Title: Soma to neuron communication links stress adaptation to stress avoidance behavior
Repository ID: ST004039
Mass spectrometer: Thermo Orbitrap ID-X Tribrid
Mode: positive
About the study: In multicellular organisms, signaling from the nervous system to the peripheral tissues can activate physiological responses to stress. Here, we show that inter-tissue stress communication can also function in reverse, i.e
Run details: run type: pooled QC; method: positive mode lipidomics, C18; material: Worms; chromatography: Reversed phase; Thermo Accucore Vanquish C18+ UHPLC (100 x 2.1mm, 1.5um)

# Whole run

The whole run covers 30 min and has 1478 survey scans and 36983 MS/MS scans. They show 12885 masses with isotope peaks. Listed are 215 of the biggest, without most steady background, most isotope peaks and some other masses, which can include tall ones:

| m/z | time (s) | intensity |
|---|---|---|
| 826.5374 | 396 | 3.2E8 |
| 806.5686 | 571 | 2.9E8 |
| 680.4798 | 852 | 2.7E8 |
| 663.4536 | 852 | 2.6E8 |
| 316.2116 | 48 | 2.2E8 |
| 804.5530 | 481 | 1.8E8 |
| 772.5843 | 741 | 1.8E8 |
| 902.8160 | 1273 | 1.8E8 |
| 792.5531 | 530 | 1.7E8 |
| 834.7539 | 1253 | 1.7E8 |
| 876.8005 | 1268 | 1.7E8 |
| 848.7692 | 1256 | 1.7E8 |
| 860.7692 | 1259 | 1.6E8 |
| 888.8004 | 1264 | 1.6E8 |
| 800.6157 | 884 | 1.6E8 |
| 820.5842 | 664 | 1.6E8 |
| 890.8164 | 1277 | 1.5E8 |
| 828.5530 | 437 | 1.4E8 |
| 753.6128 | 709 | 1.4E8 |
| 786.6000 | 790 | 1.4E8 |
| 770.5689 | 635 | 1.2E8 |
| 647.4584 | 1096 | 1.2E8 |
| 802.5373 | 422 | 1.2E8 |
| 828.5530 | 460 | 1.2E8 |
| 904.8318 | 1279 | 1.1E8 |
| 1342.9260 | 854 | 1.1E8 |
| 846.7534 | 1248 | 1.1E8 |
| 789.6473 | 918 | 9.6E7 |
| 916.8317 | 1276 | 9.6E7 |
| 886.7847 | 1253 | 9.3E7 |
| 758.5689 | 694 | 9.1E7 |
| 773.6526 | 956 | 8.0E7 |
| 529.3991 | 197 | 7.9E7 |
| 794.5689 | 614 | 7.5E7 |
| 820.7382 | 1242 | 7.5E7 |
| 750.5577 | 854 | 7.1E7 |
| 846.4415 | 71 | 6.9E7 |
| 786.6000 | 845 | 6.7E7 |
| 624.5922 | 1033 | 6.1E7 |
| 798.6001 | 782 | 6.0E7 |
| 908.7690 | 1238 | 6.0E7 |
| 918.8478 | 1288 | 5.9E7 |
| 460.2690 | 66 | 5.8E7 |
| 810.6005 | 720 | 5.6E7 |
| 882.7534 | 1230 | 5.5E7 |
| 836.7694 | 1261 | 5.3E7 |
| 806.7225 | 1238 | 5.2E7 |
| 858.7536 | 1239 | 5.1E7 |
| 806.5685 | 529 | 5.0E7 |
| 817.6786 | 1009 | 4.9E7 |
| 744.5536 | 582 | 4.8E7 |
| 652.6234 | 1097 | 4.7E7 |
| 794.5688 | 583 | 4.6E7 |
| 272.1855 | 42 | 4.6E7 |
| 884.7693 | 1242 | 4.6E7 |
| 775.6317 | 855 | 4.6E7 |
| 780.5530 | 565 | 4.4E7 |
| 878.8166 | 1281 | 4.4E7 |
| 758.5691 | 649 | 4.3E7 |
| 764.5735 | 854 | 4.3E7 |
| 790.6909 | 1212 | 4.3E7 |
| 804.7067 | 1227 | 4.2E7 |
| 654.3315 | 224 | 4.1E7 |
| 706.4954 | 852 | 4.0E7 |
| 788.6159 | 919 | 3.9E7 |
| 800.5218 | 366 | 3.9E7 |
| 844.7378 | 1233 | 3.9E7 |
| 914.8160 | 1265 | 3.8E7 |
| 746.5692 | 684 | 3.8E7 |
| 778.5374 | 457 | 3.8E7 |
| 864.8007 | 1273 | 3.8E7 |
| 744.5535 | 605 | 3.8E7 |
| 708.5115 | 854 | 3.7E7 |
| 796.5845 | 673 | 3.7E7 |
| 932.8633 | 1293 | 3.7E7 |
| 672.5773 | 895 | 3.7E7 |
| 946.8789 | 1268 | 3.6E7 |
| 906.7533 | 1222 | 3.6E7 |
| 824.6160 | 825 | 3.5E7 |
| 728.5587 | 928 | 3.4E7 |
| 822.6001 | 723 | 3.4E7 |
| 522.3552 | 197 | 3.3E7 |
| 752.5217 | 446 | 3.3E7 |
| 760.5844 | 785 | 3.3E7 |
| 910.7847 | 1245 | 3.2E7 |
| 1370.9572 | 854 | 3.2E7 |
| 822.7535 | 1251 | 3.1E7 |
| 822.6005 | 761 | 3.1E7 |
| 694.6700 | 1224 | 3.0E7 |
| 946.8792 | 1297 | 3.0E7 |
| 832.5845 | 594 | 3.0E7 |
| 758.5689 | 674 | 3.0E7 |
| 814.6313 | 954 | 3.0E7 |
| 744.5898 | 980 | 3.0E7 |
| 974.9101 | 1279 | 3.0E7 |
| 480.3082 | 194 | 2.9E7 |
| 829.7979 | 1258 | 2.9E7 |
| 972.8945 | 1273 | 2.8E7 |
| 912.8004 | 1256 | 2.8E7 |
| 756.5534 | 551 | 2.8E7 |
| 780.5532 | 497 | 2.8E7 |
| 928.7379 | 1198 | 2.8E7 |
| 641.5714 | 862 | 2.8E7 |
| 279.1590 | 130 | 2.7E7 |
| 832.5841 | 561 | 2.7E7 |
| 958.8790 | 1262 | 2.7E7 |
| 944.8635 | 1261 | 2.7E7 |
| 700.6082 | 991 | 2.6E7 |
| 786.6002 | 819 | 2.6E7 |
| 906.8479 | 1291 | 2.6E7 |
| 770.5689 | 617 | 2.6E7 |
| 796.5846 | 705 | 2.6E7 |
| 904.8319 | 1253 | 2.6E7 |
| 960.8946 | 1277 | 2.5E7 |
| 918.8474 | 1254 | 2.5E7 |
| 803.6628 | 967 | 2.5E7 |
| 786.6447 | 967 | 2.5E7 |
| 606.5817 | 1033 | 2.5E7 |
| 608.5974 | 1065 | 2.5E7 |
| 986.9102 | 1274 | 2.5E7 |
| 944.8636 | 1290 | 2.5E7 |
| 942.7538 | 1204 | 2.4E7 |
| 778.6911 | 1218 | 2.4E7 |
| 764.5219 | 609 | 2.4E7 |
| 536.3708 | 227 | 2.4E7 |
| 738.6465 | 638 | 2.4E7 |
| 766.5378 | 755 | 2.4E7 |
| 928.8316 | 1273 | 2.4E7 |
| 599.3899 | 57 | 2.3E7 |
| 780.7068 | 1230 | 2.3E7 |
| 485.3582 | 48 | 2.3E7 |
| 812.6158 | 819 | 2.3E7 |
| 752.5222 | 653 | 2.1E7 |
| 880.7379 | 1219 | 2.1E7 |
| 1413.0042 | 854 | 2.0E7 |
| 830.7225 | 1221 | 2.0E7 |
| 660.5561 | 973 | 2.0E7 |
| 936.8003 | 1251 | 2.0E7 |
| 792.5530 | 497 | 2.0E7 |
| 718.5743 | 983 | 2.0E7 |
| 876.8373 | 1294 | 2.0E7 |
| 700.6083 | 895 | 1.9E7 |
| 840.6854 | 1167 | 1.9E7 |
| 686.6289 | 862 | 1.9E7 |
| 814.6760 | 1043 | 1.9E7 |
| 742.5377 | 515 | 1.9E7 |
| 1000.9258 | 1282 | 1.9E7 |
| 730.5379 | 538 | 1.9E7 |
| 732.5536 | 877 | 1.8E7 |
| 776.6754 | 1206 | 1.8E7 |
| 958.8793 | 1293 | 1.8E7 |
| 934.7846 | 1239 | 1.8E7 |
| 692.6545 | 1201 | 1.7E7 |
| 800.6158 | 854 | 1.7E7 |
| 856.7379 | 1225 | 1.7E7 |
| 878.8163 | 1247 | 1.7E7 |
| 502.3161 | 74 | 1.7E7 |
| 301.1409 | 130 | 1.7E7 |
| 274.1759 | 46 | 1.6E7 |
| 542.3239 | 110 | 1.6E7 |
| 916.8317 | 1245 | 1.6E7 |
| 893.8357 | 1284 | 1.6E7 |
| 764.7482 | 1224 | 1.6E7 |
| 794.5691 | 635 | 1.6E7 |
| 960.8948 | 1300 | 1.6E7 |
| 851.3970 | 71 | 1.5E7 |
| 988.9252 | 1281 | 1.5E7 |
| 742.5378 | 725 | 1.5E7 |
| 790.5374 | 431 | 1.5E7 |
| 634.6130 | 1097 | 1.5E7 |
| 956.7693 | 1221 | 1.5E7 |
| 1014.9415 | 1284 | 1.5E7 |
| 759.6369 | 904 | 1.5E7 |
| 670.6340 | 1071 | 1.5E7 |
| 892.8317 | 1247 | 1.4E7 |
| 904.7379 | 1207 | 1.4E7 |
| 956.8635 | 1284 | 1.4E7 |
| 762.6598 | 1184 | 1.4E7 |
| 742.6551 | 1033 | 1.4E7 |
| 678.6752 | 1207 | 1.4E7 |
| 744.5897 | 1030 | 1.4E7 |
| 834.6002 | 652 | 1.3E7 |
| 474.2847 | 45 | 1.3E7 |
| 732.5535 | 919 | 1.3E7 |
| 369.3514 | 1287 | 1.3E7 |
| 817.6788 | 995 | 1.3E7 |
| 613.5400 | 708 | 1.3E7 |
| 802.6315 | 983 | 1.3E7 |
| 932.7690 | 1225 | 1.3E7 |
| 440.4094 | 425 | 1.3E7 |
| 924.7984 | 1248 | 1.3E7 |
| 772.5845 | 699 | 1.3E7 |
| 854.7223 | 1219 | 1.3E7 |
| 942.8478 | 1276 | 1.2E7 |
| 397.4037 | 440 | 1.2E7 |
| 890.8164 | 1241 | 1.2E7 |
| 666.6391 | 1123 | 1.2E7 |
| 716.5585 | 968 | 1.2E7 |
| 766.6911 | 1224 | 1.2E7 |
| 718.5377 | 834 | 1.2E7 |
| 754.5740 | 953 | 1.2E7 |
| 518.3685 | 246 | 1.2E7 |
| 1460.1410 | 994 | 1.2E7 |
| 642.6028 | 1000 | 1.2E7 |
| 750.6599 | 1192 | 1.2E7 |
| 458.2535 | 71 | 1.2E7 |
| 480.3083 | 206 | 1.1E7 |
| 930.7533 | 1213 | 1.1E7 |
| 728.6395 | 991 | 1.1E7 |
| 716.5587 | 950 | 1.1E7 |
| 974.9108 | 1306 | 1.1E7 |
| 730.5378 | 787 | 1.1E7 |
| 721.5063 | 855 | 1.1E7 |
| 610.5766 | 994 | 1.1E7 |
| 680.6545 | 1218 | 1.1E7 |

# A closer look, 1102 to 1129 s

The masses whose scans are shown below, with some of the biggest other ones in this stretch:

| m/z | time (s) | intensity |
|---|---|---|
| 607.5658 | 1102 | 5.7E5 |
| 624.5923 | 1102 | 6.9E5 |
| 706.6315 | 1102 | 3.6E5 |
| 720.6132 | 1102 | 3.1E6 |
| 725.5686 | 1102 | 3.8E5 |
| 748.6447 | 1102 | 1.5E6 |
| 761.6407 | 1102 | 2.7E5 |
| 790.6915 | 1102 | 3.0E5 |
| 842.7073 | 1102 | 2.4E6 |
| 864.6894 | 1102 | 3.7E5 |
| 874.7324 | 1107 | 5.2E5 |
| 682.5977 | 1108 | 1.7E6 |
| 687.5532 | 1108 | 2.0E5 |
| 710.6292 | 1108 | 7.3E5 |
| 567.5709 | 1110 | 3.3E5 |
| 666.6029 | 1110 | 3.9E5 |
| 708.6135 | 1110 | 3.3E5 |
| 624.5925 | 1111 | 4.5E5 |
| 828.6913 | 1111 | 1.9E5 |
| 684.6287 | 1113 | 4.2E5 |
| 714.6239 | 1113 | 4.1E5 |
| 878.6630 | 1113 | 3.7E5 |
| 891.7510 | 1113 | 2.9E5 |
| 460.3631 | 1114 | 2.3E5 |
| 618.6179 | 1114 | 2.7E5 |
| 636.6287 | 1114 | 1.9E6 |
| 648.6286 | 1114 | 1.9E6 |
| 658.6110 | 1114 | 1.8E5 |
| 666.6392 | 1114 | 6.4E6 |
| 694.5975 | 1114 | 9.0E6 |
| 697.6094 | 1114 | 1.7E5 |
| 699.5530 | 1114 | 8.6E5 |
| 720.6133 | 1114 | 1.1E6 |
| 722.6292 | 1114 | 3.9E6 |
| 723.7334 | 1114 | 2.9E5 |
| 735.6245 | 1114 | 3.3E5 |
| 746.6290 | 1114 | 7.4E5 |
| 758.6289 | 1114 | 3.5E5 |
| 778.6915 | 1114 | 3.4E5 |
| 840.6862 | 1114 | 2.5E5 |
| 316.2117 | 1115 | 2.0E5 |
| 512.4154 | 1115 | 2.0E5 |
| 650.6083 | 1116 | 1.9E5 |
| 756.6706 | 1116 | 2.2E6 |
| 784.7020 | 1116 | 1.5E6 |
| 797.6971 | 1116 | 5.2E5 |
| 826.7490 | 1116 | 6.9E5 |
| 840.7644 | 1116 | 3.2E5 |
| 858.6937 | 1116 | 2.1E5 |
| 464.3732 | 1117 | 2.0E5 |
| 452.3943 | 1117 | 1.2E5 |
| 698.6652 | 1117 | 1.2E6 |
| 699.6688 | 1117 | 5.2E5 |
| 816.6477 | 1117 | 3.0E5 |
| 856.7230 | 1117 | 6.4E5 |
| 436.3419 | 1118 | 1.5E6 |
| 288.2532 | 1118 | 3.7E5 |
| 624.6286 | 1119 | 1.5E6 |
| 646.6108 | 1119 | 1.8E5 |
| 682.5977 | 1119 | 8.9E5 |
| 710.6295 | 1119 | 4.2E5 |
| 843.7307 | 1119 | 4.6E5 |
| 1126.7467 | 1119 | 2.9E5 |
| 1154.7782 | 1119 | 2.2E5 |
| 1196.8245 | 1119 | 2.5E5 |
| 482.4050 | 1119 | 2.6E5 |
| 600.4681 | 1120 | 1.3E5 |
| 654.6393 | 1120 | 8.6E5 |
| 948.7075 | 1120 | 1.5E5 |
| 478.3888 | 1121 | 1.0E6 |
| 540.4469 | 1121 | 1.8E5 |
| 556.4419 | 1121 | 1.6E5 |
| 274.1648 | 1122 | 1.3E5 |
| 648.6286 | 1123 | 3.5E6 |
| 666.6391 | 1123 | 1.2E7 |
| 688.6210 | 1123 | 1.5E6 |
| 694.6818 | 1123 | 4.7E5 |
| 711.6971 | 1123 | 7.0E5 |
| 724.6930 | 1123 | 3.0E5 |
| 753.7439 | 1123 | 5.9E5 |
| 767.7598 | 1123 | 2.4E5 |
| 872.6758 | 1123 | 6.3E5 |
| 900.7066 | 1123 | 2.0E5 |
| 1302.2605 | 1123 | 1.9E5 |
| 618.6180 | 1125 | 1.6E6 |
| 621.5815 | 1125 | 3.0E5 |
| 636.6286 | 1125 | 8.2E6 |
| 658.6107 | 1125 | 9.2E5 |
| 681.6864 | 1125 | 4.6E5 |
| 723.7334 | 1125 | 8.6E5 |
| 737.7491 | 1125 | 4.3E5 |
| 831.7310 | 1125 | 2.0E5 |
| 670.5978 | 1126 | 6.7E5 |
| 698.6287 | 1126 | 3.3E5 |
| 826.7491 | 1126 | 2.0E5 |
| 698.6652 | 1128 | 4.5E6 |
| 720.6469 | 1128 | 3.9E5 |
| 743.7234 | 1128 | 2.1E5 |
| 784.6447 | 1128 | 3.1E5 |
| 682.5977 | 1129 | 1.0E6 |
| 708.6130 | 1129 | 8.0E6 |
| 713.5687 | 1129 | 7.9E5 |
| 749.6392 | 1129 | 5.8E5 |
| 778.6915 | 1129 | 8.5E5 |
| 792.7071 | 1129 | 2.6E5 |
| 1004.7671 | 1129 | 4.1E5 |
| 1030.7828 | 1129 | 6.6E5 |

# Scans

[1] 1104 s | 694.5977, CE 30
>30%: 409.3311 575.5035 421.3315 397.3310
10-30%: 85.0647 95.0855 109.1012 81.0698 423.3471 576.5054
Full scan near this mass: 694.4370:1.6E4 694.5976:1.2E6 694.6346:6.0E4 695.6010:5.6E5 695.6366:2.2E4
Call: The ion is C42H80NO6+.
Fragment ions:
575.5035: C37H67O4+ loss of C5H13NO2
423.3471: C26H47O4+
421.3315: C26H45O4+
409.3311: C25H45O4+
397.3310: C24H45O4+
109.1012: C8H13+
95.0855: C7H11+
85.0647: C5H9O+
81.0698: C6H9+

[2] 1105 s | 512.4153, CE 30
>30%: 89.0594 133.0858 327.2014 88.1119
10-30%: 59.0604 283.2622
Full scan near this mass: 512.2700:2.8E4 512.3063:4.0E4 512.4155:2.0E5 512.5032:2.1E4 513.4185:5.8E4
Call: The ion is C26H58NO8+.
Fragment ions:
327.2014: C14H31O8+ loss of C12H27N
133.0858: C6H13O3+
89.0594: C4H9O2+

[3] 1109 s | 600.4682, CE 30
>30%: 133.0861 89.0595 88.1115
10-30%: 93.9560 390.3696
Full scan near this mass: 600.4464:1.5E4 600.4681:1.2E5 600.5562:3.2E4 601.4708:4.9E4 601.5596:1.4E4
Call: Best ion formula, uncertain: C30H66NO10+.
Fragment ions:
133.0861: C6H13O3+
89.0595: C4H9O2+

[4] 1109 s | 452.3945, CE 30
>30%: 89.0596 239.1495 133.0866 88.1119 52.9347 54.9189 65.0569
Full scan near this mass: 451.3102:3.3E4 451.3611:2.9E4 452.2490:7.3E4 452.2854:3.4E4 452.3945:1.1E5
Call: Best ion formula, uncertain: C24H54NO6+. This scan alone may not settle the call. The spectrum may be mixed.

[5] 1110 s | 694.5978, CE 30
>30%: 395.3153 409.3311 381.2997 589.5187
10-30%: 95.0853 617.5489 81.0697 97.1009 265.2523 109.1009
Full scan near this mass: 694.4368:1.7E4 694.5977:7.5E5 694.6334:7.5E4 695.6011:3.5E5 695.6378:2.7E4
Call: The ion is C42H80NO6+. Class: Glycerolipids.
Fragment ions:
617.5489: C40H73O4+ loss of C2H7NO2
589.5187: C38H69O4+ loss of C4H11NO2
409.3311: C25H45O4+
395.3153: C24H43O4+
381.2997: C23H41O4+
265.2523: C18H33O+
109.1009: C8H13+
97.1009: C7H13+
95.0853: C7H11+
81.0697: C6H9+

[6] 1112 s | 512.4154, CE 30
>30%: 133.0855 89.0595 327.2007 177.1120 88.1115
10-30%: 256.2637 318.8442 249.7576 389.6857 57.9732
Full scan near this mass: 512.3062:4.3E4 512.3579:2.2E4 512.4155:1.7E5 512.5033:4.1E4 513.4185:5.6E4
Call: The ion is C26H58NO8+. Class: Organooxygen compounds.
Fragment ions:
327.2007: C14H31O8+ loss of C12H27N
256.2637: C16H34NO+
177.1120: C8H17O4+
133.0855: C6H13O3+
89.0595: C4H9O2+

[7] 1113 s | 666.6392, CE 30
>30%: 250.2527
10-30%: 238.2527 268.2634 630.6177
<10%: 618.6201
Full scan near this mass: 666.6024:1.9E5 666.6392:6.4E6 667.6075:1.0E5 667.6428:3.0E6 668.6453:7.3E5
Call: Probably Cer 42:1;O3, C42H83NO4, as [M+H]+.
Fragment ions:
630.6177: C42H80NO2+ loss of 2 H2O
268.2634: C17H34NO+
250.2527: C17H32N+
238.2527: C16H32N+

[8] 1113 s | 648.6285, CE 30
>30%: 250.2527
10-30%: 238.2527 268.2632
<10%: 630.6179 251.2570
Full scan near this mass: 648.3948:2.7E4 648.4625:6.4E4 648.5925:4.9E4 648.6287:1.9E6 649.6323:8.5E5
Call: Elutes with scan 7, and the two masses fit one molecule, C42H83NO4, as [M+H]+ there and [M+H-H2O]+ here. That would make the ion C42H82NO3+.
Fragment ions:
630.6179: C42H80NO2+ loss of H2O
268.2632: C17H34NO+
250.2527: C17H32N+
238.2527: C16H32N+

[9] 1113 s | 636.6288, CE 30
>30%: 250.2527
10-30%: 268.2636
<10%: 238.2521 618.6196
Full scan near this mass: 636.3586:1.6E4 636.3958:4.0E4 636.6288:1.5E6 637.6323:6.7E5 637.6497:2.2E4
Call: Likely formula C41H81NO3 ([M+H]+, ion C41H82NO3+).
Fragment ions:
268.2636: C17H34NO+
250.2527: C17H32N+
238.2521: C16H32N+

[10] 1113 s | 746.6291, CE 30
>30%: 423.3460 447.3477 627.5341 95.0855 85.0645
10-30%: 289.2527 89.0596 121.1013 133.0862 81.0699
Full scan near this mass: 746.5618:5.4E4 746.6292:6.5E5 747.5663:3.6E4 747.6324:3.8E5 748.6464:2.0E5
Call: Best ion formula, uncertain: C46H84NO6+.
Fragment ions:
627.5341: C41H71O4+ loss of C5H13NO2
423.3460: C26H47O4+
289.2527: C20H33O+
121.1013: C9H13+
95.0855: C7H11+
85.0645: C5H9O+
81.0699: C6H9+

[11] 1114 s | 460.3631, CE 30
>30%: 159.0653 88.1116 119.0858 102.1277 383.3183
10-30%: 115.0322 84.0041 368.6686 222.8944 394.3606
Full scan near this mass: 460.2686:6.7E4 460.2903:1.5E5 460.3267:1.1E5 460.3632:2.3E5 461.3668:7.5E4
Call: The ion is C25H50NO6+.
Fragment ions:
159.0653: C7H11O4+
119.0858: C9H11+

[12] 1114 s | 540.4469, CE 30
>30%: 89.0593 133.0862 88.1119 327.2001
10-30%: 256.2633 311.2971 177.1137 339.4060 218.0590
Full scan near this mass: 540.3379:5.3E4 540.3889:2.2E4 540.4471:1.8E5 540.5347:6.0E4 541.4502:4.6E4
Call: The ion is C28H62NO8+. Class: Organooxygen compounds.
Fragment ions:
327.2001: C14H31O8+
256.2633: C16H34NO+

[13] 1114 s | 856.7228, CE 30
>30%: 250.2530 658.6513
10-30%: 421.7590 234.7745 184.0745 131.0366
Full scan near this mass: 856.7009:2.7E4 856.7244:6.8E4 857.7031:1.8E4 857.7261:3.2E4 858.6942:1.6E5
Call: Lipid HexCer 44:1;O3 (C50H97NO9, [M+H]+); chains and positions are not fixed.
Fragment ions:
250.2530: C17H32N+
131.0366: C8H5NO+•

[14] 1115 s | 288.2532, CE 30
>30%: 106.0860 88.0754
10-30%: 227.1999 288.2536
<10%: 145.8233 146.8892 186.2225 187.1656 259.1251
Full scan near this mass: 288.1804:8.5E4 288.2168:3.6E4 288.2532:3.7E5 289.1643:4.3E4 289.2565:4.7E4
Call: Lauryl diethanolamide, CCCCCCCCCCCC(=O)N(CCO)CCO or a close isomer (C16H33NO3, [M+H]+). Class: Fatty Acyls.
Fragment ions:
288.2536: C16H34NO3+ precursor
227.1999: C14H27O2+ loss of C2H7NO
106.0860: C4H12NO2+ loss of C12H22O
88.0754: C4H10NO+
Candidates for C16H33NO3 [M+H]+, with the chance of each:
Lauryl diethanolamide, CCCCCCCCCCCC(=O)N(CCO)CCO: 0.16
not listed: 0.84

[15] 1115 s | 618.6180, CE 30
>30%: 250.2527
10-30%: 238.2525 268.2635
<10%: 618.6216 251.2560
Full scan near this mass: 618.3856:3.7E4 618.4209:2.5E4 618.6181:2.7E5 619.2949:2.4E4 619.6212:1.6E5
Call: Elutes with scan 9, and together they fit one molecule, C41H81NO3, as [M+H]+ there and [M+H-H2O]+ here. That would make the ion C41H80NO2+.
Fragment ions:
618.6216: C41H80NO2+ precursor
268.2635: C17H34NO+
250.2527: C17H32N+
238.2525: C16H32N+

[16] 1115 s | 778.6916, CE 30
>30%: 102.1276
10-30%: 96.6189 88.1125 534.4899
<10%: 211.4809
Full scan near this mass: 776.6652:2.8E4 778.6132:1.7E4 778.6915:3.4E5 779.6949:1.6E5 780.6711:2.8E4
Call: Best ion formula, uncertain: C48H92NO6+.

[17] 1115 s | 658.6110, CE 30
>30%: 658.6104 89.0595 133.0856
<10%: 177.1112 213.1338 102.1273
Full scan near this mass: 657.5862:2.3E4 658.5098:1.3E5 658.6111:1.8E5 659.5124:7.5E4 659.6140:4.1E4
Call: Appears at about the same time as scan 9, and the two masses fit one molecule, C41H81NO3, as [M+H]+ there and [M+Na]+ here. A weak lead: Cer 41:1;O2, C41H81NO3, [M+Na]+.
Fragment ions:
658.6104: C41H81NNaO3+ precursor
102.1273: C6H16N+

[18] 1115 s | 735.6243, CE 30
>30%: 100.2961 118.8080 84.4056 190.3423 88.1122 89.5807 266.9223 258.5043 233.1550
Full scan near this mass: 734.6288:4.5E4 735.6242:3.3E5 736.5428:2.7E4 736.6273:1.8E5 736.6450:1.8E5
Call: Best ion formula, uncertain: C44H83N2O6+. Another ion of the same compound would help confirm this. Much of the strong signal is not assigned to this ion.

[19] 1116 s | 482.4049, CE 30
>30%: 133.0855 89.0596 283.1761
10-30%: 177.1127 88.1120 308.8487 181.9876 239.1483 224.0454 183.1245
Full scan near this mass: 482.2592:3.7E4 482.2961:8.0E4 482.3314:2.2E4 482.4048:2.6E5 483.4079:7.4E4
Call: Likely formula C25H52O7 ([M+NH4]+, ion C25H56NO7+).
Fragment ions:
239.1483: C10H23O6+
Candidates for C25H52O7 [M+NH4]+, with the chance of each:
CCCCCCCCCCCCCOCCOCCOCCOCCOCCOCCO: 0.28
CCCCCCCCCCCC(C)OCCOCCOCCOCCOCCOCCO (in silico): 0.06
not listed: 0.66

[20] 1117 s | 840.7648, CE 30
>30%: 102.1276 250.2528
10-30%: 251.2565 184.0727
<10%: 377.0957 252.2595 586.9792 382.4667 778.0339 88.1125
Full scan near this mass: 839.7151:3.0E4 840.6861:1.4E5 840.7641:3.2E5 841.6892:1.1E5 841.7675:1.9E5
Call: Fragments with one fitting formula: 102.1276 C6H16N+. Formula: undetermined. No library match.

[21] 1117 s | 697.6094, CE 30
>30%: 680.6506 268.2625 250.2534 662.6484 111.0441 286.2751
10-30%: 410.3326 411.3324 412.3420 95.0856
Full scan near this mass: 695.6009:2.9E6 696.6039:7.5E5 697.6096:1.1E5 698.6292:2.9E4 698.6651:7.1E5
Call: Best ion formula, uncertain: C41H81N2O6+. Another ion of the same compound would help confirm this.
Fragment ions:
412.3420: C24H46NO4+
268.2625: C17H34NO+
250.2534: C17H32N+
111.0441: C6H7O2+
95.0856: C7H11+

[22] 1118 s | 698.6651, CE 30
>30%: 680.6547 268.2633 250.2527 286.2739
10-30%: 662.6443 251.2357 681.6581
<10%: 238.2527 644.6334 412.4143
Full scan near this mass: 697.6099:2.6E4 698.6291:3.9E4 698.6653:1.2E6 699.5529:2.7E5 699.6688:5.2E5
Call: Likely formula C43H87NO5 ([M+H]+, ion C43H88NO5+). Class: Sphingolipids.
Fragment ions:
680.6547: C43H86NO4+ loss of H2O
662.6443: C43H84NO3+ loss of 2 H2O
644.6334: C43H82NO2+ loss of 3 H2O
412.4143: C26H54NO2+
286.2739: C17H36NO2+
268.2633: C17H34NO+
251.2357: C17H31O+
250.2527: C17H32N+
238.2527: C16H32N+

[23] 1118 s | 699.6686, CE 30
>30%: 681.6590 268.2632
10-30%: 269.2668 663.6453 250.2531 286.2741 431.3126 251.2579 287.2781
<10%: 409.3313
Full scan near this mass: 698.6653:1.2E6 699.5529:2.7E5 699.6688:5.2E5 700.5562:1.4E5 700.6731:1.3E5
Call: The ion is C43H88NO5+. The selected precursor is its M+1 isotope peak.

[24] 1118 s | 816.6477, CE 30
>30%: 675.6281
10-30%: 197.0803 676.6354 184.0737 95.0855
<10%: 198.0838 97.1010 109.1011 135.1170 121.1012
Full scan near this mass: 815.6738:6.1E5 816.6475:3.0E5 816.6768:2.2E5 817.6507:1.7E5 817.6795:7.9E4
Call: The ion is C46H91NO8P+. Class: Glycerophospholipids.
Fragment ions:
676.6354: C40H87NO4P+ loss of C6H4O4
675.6281: C44H83O4+ loss of C2H8NO4P
197.0803: C10H13O4+
184.0737: C5H15NO4P+
135.1170: C10H15+
121.1012: C9H13+
109.1011: C8H13+
97.1010: C7H13+
95.0855: C7H11+

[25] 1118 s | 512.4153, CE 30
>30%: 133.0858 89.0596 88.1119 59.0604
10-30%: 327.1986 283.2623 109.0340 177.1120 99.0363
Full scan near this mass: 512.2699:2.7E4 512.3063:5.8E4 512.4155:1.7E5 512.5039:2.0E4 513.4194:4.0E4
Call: The ion is C26H58NO8+. Class: Organooxygen compounds.
Fragment ions:
177.1120: C8H17O4+
133.0858: C6H13O3+
89.0596: C4H9O2+

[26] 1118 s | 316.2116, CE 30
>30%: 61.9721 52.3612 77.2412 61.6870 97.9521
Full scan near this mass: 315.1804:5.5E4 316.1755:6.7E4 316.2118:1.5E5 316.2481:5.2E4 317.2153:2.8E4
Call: Best ion formula, uncertain: C16H30NO5+. This scan alone may not settle the call. Much of the strong signal is not assigned to this ion.

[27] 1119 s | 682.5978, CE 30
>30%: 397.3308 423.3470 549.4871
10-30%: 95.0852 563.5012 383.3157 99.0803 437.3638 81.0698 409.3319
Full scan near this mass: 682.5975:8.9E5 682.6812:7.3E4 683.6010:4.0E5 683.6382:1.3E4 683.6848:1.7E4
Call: triacylglycerol; TG 38:1; C41H76O6; [M+NH4]+.
Fragment ions:
563.5012: C36H67O4+ loss of C5H13NO2
549.4871: C35H65O4+ loss of C6H15NO2
423.3470: C26H47O4+
397.3308: C24H45O4+
383.3157: C23H43O4+
99.0803: C6H11O+
95.0852: C7H11+
81.0698: C6H9+

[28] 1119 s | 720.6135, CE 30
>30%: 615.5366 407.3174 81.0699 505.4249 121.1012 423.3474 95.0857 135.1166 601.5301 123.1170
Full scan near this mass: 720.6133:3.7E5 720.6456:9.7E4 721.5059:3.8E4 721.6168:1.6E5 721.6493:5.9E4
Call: The ion is C44H82NO6+.
Fragment ions:
615.5366: C43H69NO+•
505.4249: C32H57O4+
135.1166: C10H15+
123.1170: C9H15+
121.1012: C9H13+
95.0857: C7H11+
81.0699: C6H9+

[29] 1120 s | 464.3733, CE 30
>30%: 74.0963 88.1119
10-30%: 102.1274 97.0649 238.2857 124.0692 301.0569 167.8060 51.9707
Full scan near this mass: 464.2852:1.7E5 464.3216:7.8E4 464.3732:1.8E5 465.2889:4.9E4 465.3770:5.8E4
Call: The ion is C28H50NO4+.
Fragment ions:
102.1274: C6H16N+
97.0649: C6H9O+
88.1119: C5H14N+
74.0963: C4H12N+

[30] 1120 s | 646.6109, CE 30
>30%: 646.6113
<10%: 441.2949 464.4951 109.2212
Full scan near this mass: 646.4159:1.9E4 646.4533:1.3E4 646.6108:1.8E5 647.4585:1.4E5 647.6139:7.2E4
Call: The ion is C40H81NNaO3+. Another ion of the same compound would help confirm this.

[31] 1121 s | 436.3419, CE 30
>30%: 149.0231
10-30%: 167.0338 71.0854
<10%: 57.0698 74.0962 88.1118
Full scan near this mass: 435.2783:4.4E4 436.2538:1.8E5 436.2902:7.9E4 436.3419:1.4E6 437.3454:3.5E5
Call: Likely formula C26H42O4 ([M+NH4]+, ion C26H46NO4+).
Fragment ions:
167.0338: C8H7O4+
149.0231: C8H5O3+
71.0854: C5H11+
57.0698: C4H9+

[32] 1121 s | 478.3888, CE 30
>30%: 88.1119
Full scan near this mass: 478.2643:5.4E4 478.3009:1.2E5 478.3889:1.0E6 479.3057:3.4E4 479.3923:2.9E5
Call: Best ion formula, uncertain: C29H52NO4+.
Fragment ions:
88.1119: C5H14N+

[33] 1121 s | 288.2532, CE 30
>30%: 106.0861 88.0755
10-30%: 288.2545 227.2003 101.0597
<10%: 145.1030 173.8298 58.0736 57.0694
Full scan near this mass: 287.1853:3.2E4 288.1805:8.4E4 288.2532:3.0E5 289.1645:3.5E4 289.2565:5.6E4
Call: Lauryl diethanolamide, CCCCCCCCCCCC(=O)N(CCO)CCO or a close isomer (C16H33NO3, [M+H]+).
Fragment ions:
288.2545: C16H34NO3+ precursor
227.2003: C14H27O2+ loss of C2H7NO
106.0861: C4H12NO2+ loss of C12H22O
101.0597: C5H9O2+ loss of C11H25NO
88.0755: C4H10NO+
57.0694: C4H9+
Candidates for C16H33NO3 [M+H]+, with the chance of each:
Lauryl diethanolamide, CCCCCCCCCCCC(=O)N(CCO)CCO: 0.16
not listed: 0.84

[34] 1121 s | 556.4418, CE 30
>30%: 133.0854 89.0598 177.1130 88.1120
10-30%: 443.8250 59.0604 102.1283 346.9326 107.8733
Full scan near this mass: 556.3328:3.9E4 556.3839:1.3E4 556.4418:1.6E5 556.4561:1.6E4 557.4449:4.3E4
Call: The ion is C28H62NO9+.
Fragment ions:
133.0854: C6H13O3+
89.0598: C4H9O2+

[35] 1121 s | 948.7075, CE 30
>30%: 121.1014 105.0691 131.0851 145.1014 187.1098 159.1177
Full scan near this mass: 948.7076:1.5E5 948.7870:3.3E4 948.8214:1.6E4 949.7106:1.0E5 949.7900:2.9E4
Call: Likely formula C62H90O6 ([M+NH4]+, ion C62H94NO6+). This scan alone may not settle the call.
Fragment ions:
145.1014: C11H13+
131.0851: C10H11+
121.1014: C9H13+
105.0691: C8H9+

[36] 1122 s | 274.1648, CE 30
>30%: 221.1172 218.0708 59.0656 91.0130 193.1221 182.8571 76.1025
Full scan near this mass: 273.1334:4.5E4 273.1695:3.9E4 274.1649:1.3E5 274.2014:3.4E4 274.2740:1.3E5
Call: Best ion formula, uncertain: C13H24NO5+. This scan alone may not settle the call. The spectrum may be mixed.

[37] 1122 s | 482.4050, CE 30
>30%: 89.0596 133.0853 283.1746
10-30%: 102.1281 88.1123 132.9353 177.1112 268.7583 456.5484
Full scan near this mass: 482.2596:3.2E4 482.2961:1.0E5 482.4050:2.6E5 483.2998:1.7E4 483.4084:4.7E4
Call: The ion is C25H56NO7+.
Fragment ions:
283.1746: C12H27O7+ loss of C13H29N

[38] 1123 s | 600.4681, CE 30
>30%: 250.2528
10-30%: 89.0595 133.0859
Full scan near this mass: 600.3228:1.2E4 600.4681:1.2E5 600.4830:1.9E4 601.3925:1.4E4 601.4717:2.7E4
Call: Best ion formula, uncertain: C30H66NO10+.
Fragment ions:
250.2528: C17H32N+
133.0859: C6H13O3+
89.0595: C4H9O2+

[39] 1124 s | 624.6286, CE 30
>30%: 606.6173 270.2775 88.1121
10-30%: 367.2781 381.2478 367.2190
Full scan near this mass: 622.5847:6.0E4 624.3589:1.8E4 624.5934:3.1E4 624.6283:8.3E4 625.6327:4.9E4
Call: Likely formula C40H81NO3 ([M+H]+, ion C40H82NO3+).
Fragment ions:
606.6173: C40H80NO2+ loss of H2O
88.1121: C5H14N+

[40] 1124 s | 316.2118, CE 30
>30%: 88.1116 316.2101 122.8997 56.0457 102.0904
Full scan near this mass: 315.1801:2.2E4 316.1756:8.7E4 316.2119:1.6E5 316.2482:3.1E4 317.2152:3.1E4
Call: Best ion formula, uncertain: C16H30NO5+. This scan alone may not settle the call.
Fragment ions:
316.2101: C16H30NO5+ precursor
102.0904: C5H12NO+
88.1116: C5H14N+

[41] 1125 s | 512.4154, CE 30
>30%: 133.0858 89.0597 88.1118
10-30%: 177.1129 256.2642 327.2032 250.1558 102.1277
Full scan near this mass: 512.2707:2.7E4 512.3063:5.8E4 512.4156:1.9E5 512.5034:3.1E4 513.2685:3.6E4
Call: The ion is C26H58NO8+. Class: Organooxygen compounds.
Fragment ions:
250.1558: C15H22O3+•
133.0858: C6H13O3+
89.0597: C4H9O2+

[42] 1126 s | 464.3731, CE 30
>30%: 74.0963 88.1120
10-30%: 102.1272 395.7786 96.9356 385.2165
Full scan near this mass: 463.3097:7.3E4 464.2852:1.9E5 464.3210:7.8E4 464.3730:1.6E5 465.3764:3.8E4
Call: The ion is C28H50NO4+.
Fragment ions:
102.1272: C6H16N+
88.1120: C5H14N+
74.0963: C4H12N+

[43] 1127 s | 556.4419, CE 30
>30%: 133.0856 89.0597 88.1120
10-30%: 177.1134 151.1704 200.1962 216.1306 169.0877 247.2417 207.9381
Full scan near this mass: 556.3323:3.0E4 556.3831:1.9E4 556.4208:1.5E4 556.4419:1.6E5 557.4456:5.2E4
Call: The ion is C28H62NO9+.
Fragment ions:
247.2417: C18H31+
169.0877: C12H11N+•
133.0856: C6H13O3+
89.0597: C4H9O2+

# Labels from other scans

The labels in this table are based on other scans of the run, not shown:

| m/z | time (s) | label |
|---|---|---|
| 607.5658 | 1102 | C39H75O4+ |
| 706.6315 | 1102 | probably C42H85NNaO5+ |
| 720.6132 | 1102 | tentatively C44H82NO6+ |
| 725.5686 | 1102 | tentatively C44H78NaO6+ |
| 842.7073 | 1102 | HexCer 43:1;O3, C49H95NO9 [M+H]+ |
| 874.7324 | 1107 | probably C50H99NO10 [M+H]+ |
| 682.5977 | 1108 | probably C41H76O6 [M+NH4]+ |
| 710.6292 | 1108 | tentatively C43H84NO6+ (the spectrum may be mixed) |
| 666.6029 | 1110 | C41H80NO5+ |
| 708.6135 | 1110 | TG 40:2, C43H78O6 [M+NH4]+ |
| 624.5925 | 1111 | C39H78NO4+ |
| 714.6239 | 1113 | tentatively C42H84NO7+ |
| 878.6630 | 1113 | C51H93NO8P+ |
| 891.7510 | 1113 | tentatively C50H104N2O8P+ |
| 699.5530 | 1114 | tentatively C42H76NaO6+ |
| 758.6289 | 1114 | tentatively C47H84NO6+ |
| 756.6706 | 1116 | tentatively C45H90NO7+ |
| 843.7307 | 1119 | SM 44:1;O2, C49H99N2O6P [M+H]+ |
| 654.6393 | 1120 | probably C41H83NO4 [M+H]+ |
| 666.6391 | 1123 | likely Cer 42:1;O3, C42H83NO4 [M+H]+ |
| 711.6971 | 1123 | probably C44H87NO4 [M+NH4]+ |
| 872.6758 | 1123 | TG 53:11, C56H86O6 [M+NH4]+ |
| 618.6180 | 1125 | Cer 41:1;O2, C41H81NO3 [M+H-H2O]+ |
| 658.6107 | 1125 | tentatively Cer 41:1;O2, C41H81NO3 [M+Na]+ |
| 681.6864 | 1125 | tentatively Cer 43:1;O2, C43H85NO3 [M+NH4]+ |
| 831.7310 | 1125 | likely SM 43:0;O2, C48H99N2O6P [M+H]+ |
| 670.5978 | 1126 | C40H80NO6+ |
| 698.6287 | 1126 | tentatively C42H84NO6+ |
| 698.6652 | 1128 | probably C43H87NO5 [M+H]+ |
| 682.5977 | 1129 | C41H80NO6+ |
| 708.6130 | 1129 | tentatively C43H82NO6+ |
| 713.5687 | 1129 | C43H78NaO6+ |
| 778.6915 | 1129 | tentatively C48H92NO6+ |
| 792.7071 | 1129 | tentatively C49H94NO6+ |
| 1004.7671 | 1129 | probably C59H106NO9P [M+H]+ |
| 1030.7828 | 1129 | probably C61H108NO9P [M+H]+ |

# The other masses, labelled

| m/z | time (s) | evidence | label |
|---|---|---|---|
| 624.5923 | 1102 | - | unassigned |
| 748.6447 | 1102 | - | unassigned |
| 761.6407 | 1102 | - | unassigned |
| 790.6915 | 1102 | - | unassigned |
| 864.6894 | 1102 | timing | probably [M+Na]+ of the molecule that gives 842.7073 (HexCer 43:1;O3) |
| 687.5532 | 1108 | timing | probably [M+Na]+ of the molecule that gives 682.5977 (C41H76O6) |
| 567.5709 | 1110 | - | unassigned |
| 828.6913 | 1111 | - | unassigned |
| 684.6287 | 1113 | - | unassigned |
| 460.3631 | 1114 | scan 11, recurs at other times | C25H50NO6+ (perhaps background, or a peak's tail) |
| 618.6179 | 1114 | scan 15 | C41H80NO2+ |
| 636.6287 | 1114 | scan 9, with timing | probably [M+H]+ of the molecule that gives 658.6110 (tentatively Cer 41:1;O2) |
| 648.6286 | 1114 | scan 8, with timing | probably [M+H-H2O]+ of the molecule that gives 666.6392 (likely Cer 42:1;O3) |
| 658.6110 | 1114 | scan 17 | tentatively Cer 41:1;O2, C41H81NO3 [M+Na]+ |
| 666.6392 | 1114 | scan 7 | likely Cer 42:1;O3, C42H83NO4 [M+H]+ |
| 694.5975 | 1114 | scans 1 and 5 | C42H80NO6+ |
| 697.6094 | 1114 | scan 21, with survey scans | probably an isotope peak of 694.5975, and not the ion that its scan alone suggests |
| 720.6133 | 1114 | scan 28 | C44H82NO6+ |
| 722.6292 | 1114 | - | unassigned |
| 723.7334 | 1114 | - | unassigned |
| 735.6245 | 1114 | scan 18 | tentatively C44H83N2O6+ (the spectrum may be mixed) |
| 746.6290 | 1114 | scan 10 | tentatively C46H84NO6+ |
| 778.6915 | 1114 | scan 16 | tentatively C48H92NO6+ |
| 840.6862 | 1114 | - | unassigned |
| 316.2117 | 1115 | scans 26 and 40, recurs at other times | tentatively C16H30NO5+ (the spectrum may be mixed) (perhaps background, or a peak's tail) |
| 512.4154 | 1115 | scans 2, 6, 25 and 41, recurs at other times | C26H58NO8+ (perhaps background, or a peak's tail) |
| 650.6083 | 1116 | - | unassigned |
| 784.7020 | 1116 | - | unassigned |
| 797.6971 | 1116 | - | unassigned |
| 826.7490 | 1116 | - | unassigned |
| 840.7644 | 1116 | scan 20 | unassigned |
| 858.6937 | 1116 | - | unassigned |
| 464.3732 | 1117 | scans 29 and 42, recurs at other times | C28H50NO4+ (perhaps background, or a peak's tail) |
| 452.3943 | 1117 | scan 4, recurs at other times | tentatively C24H54NO6+ (the spectrum may be mixed) (perhaps background, or a peak's tail) |
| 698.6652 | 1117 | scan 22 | probably C43H87NO5 [M+H]+ |
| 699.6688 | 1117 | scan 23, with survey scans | probably an isotope peak of 698.6652 |
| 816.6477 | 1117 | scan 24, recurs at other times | C46H91NO8P+ (perhaps background, or a peak's tail) |
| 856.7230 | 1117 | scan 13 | HexCer 44:1;O3, C50H97NO9 [M+H]+ |
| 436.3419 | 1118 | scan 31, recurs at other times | probably C26H42O4 [M+NH4]+ (perhaps background, or a peak's tail) |
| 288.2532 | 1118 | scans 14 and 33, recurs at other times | Lauryl diethanolamide or an isomer, C16H33NO3 [M+H]+, usually a lab contaminant (perhaps background, or a peak's tail) |
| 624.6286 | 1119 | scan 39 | probably C40H81NO3 [M+H]+ |
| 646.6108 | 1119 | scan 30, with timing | probably [M+Na]+ of the molecule that gives 624.6286 (C40H81NO3) |
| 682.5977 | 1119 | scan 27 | TG 38:1, C41H76O6 [M+NH4]+ |
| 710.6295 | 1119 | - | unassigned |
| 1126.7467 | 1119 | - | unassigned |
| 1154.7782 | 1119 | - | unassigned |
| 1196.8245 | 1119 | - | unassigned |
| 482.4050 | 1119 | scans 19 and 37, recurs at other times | probably C25H52O7 [M+NH4]+ (perhaps background, or a peak's tail) |
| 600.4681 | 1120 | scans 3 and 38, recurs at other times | tentatively C30H66NO10+ (perhaps background, or a peak's tail) |
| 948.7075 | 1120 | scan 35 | probably C62H90O6 [M+NH4]+ |
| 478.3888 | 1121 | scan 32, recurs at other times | tentatively C29H52NO4+ (perhaps background, or a peak's tail) |
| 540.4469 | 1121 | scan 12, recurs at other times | C28H62NO8+ (perhaps background, or a peak's tail) |
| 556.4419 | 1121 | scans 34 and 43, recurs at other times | C28H62NO9+ (perhaps background, or a peak's tail) |
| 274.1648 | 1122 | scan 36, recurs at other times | tentatively C13H24NO5+ (the spectrum may be mixed) (perhaps background, or a peak's tail) |
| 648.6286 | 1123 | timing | probably [M+H-H2O]+ of the molecule that gives 666.6391 (likely Cer 42:1;O3) |
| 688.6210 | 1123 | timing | probably [M+Na]+ of the molecule that gives 666.6391 (likely Cer 42:1;O3) |
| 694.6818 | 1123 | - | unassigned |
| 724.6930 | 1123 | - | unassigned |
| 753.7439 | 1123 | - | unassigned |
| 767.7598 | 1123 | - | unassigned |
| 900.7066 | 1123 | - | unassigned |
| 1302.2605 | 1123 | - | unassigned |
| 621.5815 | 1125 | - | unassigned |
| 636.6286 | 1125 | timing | probably [M+H]+ of the molecule that gives 658.6107 (tentatively Cer 41:1;O2) |
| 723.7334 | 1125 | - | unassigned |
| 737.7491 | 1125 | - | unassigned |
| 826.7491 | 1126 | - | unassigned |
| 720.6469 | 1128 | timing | probably [M+Na]+ of the molecule that gives 698.6652 (C43H87NO5) |
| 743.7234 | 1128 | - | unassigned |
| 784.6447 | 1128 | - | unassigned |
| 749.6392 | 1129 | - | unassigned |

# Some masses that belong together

- At 1102 s, 2 masses probably come from one molecule, HexCer 43:1;O3 (C49H95NO9): 842.7073 [M+H]+ and 864.6894 [M+Na]+.
- At 1108 s, 2 masses probably come from one molecule, C41H76O6: 682.5977 [M+NH4]+ and 687.5532 [M+Na]+.
- At 1114 s, 2 masses probably come from one molecule, likely Cer 42:1;O3 (C42H83NO4): 666.6392 [M+H]+ and 648.6286 [M+H-H2O]+.
- At 1114 s, 2 masses probably come from one molecule, tentatively Cer 41:1;O2 (C41H81NO3): 658.6110 [M+Na]+ and 636.6287 [M+H]+.
- At 1119 s, 2 masses probably come from one molecule, C40H81NO3: 624.6286 [M+H]+ and 646.6108 [M+Na]+.
- At 1123 s, 3 masses probably come from one molecule, likely Cer 42:1;O3 (C42H83NO4): 666.6391 [M+H]+, 688.6210 [M+Na]+ and 648.6286 [M+H-H2O]+.
- At 1125 s, 2 masses probably come from one molecule, tentatively Cer 41:1;O2 (C41H81NO3): 658.6107 [M+Na]+ and 636.6286 [M+H]+.
- At 1128 s, 2 masses probably come from one molecule, C43H87NO5: 698.6652 [M+H]+ and 720.6469 [M+Na]+.